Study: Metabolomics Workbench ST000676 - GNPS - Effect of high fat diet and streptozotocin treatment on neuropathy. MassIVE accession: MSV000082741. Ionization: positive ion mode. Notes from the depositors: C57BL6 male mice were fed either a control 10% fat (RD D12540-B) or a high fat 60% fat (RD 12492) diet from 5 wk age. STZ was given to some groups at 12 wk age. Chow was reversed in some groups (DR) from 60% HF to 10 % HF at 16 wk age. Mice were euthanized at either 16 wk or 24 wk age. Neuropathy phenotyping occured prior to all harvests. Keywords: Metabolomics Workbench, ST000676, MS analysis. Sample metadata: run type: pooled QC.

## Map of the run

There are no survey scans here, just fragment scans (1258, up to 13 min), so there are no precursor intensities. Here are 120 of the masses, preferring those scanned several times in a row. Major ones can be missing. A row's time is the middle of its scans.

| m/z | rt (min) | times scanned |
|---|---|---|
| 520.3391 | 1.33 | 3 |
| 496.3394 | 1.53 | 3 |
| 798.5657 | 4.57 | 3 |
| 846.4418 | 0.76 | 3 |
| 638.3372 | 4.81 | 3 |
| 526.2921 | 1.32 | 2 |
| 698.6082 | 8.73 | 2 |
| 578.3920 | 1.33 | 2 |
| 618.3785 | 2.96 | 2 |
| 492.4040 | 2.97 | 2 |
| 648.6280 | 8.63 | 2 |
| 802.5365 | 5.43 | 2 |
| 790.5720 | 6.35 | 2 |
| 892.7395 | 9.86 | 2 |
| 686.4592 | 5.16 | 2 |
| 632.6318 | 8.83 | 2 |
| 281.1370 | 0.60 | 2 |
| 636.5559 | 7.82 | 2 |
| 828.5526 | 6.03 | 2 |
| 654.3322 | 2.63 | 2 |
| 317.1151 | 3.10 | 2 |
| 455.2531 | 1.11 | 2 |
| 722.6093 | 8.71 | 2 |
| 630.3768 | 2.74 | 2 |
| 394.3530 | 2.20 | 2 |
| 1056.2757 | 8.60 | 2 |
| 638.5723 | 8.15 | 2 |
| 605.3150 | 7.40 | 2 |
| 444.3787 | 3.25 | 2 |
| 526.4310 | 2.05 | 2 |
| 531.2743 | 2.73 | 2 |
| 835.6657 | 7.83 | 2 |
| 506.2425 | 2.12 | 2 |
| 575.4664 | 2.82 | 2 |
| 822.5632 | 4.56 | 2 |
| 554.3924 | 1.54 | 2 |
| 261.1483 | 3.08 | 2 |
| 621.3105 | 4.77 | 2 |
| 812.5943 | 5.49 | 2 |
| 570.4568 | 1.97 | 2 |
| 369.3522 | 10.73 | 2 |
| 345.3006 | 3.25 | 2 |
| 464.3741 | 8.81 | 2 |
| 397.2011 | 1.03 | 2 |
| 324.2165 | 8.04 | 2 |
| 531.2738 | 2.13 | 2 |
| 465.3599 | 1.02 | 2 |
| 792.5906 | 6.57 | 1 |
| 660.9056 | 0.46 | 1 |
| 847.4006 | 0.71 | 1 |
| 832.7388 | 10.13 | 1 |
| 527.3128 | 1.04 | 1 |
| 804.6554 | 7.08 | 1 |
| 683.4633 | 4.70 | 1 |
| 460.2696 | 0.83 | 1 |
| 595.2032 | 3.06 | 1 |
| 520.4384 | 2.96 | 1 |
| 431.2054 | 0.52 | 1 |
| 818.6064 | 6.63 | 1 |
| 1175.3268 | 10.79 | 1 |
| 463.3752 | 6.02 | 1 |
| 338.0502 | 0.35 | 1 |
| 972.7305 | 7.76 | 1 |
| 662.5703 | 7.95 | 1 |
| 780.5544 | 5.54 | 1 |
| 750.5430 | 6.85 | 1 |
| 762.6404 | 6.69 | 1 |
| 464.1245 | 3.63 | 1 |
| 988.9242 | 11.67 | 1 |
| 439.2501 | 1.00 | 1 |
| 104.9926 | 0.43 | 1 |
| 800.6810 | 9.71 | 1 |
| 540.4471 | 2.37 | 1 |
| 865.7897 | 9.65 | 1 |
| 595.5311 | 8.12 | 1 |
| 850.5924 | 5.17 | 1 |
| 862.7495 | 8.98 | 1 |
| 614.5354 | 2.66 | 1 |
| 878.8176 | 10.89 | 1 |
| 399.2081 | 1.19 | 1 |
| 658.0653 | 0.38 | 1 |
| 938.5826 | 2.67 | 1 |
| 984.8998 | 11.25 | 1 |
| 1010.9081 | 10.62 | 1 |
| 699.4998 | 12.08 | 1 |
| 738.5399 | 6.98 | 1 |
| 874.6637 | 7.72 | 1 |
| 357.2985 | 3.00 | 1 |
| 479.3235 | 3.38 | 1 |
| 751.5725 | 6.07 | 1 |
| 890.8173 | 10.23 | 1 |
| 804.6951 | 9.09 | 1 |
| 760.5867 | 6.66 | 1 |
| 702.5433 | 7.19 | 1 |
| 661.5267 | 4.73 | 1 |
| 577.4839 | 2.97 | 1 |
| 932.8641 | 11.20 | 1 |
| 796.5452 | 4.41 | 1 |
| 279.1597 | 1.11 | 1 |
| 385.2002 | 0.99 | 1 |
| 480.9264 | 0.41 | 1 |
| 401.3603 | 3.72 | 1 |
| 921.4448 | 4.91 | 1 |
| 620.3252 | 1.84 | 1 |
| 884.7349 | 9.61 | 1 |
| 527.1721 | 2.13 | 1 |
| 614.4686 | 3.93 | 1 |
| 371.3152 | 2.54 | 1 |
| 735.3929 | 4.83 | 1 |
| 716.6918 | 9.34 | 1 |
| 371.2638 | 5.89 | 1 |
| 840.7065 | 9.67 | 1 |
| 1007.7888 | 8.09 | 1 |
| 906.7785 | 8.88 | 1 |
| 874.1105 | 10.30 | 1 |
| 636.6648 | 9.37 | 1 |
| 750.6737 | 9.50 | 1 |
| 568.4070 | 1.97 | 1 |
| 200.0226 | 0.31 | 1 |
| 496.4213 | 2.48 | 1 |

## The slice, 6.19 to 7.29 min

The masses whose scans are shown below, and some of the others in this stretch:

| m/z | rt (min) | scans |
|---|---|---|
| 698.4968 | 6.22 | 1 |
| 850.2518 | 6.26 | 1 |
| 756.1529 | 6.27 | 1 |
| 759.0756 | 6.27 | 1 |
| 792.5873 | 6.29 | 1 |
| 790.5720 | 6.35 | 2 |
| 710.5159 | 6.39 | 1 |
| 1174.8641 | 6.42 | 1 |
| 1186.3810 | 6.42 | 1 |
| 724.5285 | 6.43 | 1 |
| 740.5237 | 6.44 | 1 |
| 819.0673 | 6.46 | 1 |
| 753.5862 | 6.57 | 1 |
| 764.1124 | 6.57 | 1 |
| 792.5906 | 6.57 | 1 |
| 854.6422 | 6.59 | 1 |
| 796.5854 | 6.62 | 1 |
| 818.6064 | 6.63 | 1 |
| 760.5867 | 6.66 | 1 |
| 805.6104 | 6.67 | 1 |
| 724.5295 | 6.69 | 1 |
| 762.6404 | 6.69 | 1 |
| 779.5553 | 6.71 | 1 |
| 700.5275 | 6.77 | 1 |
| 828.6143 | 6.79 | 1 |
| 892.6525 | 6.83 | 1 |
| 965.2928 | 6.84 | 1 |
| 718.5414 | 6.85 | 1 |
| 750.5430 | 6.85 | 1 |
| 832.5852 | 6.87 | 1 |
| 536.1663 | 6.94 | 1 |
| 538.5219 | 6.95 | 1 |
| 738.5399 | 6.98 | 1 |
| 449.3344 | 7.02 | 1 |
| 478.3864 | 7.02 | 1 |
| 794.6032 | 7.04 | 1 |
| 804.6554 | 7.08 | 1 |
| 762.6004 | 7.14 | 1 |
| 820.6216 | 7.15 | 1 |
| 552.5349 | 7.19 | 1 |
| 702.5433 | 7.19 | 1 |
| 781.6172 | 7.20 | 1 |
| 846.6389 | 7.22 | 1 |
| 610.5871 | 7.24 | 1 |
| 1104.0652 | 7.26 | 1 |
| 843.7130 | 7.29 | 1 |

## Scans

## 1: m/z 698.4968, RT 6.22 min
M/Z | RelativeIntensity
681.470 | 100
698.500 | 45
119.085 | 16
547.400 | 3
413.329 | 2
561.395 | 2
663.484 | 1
Tentative composition C42H68NO7+. Estimated probability 0.58.
Annotated peaks: 119.085 C9H11+; 681.470 C42H65O7+; 698.500 C42H68NO7+ (precursor)
Ranked candidates for C42H64O7 [M+NH4]+: CCCCCCCCCCCCCCCCCC(=O)OCC(O)C1OC(c2ccc(C)c(C)c2)OC2COC(c3ccc(C)c(C)c3)OC21, p=14%; not listed, p=86%

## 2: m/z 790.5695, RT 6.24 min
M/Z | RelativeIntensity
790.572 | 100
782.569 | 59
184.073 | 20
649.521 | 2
Tentative composition C46H81NO7P+.

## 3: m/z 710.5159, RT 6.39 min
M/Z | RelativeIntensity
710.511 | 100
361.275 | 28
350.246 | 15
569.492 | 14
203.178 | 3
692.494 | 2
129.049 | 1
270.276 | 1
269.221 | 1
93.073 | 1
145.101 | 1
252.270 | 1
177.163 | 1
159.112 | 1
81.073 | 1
Tentative composition C40H73NO7P+.
Annotated peaks: 361.275 C23H37O3+; 569.492 C38H65O3+; 710.511 C40H73NO7P+ (precursor)

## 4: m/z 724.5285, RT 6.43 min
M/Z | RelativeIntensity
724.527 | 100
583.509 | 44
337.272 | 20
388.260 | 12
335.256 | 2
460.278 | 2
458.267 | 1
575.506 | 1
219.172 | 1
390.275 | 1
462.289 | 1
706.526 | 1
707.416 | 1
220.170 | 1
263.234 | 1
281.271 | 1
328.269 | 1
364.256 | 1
Tentatively the lipid PE O-36:5 (C41H74NO7P, [M+H]+). Estimated probability 0.61.
Annotated peaks: 335.256 C21H35O3+; 337.272 C21H37O3+; 388.260 C20H39NO4P+; 583.509 C39H67O3+; 724.527 C41H75NO7P+ (precursor)

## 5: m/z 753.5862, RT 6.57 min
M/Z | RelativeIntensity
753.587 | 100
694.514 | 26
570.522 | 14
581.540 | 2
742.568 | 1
Probably SM 36:1;O2, C41H83N2O6P, as [M+Na]+. Estimated probability 0.82.
Annotated peaks: 694.514 C38H74NNaO6P+; 753.587 C41H83N2NaO6P+ (precursor)

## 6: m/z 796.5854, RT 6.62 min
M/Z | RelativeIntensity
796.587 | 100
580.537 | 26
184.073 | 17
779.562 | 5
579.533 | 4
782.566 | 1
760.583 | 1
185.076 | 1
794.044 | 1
Tentative composition C45H83NO8P+. Estimated probability 0.65.
Annotated peaks: 184.073 C5H15NO4P+; 579.533 C37H71O4+; 779.562 C45H80O8P+; 782.566 C44H81NO8P+; 796.587 C45H83NO8P+ (precursor)

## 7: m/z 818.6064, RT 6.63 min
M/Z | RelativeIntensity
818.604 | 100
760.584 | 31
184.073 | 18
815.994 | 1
Tentative composition C48H85NO7P+. This scan alone may not settle the call.

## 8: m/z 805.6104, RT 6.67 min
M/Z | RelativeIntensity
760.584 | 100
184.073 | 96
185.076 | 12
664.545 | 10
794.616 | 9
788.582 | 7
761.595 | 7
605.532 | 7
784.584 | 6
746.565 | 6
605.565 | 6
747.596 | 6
Tentative composition C43H86N2O9P+.
Annotated peaks: 184.073 C5H15NO4P+; 664.545 C40H75NO4P+; 746.565 C41H81NO8P+; 747.596 C41H84N2O7P+; 760.584 C42H83NO8P+; 788.582 C43H83NO9P+

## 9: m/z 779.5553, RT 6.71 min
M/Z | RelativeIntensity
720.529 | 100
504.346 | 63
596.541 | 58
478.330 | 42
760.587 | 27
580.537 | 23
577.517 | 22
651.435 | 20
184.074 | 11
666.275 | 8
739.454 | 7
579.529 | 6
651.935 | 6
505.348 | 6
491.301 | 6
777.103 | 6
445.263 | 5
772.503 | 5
Tentative composition C43H81NaO8P+. Another ion of the same compound would help confirm this.

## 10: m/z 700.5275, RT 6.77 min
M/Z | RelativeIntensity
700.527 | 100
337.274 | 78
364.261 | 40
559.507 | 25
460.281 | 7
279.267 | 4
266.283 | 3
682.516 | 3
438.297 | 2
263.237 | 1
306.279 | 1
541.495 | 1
Tentatively the lipid PE O-34:3 (C39H74NO7P, [M+H]+). Estimated probability 0.58.
Annotated peaks: 279.267 C19H35O+; 337.274 C21H37O3+; 460.281 C23H43NO6P+; 559.507 C37H67O3+; 700.527 C39H75NO7P+ (precursor)

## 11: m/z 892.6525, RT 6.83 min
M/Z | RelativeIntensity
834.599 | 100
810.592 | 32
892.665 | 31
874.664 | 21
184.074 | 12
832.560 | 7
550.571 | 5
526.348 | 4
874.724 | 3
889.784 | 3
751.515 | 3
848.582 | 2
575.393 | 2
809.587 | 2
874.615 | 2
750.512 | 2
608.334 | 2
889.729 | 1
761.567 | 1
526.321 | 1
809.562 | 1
Tentative composition C48H94NO11S+. This scan alone may not settle the call.

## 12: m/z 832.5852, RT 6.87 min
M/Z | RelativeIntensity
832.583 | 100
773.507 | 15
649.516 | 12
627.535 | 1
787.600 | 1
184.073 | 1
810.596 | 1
C46H84NNaO8P+; most likely C46H84NO8P as [M+Na]+. No structure assigned. Estimated probability 0.80. Likely class: Glycerophospholipids.
Annotated peaks: 773.507 C43H75NaO8P+; 832.583 C46H84NNaO8P+ (precursor)

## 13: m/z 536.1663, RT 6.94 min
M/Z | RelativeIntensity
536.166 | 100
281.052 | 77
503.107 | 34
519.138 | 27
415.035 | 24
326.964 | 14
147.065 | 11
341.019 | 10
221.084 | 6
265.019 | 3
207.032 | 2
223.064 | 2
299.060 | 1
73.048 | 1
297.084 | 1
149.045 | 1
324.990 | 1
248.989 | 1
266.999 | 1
Likely siloxane background ion. Estimated probability 0.95.

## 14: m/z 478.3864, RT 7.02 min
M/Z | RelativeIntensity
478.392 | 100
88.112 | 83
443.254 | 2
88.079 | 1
Tentative composition C29H52NO4+. This scan alone may not settle the call. Estimated probability 0.84.
Annotated peaks: 88.112 C5H14N+; 478.392 C29H52NO4+ (precursor)

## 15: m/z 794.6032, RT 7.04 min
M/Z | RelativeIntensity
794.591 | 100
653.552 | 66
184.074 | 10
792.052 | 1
C46H85NO7P+; most likely C46H84NO7P as [M+H]+. No structure assigned. Estimated probability 0.85. Likely class: Glycerophospholipids.
Annotated peaks: 184.074 C5H15NO4P+

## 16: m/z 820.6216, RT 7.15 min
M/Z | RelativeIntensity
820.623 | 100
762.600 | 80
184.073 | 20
Tentative composition C48H87NO7P+. This scan alone may not settle the call.

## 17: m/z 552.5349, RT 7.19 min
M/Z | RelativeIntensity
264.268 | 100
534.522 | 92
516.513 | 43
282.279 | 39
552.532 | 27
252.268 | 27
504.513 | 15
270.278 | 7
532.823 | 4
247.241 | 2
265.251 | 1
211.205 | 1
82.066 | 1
Cer 18:1;O2/17:0, C35H69NO3, [M+H]+; ceramide by its class-specific fragments.
Annotated peaks: 252.268 C17H34N+; 264.268 C18H34N+; 270.278 C17H36NO+; 282.279 C18H36NO+; 504.513 C34H66NO+; 516.513 C35H66NO+; 534.522 C35H68NO2+; 552.532 C35H70NO3+ (precursor)

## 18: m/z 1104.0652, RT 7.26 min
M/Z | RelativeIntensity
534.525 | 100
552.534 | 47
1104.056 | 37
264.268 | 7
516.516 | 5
Elutes with scan 17, and the two masses fit one molecule, C35H69NO3, as [M+H]+ there and [2M+H]+ here. That would make the ion C70H139N2O6+.

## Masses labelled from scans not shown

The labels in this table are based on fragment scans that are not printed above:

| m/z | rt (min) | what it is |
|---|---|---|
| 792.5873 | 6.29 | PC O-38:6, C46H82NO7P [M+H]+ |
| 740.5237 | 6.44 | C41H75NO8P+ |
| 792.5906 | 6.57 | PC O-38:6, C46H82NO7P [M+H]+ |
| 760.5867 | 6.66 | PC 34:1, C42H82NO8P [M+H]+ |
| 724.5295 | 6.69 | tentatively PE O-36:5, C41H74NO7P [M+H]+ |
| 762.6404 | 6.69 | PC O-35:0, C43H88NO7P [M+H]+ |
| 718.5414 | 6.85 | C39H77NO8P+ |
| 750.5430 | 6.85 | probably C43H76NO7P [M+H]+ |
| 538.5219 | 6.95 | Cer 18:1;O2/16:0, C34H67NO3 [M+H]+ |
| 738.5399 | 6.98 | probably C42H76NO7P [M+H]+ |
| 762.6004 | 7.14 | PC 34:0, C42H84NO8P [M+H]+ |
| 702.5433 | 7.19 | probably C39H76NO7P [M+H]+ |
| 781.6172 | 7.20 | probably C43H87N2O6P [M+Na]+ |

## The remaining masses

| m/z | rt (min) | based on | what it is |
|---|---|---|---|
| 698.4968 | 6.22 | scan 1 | tentatively C42H68NO7+ |
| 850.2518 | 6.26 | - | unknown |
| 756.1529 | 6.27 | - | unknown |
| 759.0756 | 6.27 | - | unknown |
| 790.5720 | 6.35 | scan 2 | tentatively C46H81NO7P+ |
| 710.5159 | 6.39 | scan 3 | tentatively C40H73NO7P+ |
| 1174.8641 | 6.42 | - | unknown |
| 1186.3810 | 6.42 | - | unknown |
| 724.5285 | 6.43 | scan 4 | tentatively PE O-36:5, C41H74NO7P [M+H]+ |
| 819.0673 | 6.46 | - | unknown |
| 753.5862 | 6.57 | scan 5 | likely SM 36:1;O2, C41H83N2O6P [M+Na]+ |
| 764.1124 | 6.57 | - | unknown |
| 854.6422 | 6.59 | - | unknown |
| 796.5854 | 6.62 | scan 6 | tentatively C45H83NO8P+ |
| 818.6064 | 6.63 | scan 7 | tentatively C48H85NO7P+ |
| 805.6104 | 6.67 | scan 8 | tentatively C43H86N2O9P+ |
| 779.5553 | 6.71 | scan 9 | tentatively C43H81NaO8P+ |
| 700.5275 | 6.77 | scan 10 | tentatively PE O-34:3, C39H74NO7P [M+H]+ |
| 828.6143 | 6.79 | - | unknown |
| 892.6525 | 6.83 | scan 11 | tentatively C48H94NO11S+ |
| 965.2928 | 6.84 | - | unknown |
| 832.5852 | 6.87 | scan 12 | probably C46H84NO8P [M+Na]+ |
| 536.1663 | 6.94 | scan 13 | probably a siloxane background ion |
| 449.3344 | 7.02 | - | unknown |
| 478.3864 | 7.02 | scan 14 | tentatively C29H52NO4+ |
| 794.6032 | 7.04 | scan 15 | probably C46H84NO7P [M+H]+ |
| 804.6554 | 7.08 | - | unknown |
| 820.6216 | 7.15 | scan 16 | tentatively C48H87NO7P+ |
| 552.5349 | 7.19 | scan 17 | Cer 18:1;O2/17:0, C35H69NO3 [M+H]+ |
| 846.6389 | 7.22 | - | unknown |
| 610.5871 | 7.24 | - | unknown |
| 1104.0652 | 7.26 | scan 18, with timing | probably [2M+H]+ of the molecule that gives 552.5349 (Cer 18:1;O2/17:0) |
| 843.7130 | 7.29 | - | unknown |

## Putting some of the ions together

- At 7.19 min, 2 masses probably come from one molecule, Cer 18:1;O2/17:0 (C35H69NO3): 552.5349 [M+H]+ and 1104.0652 [2M+H]+.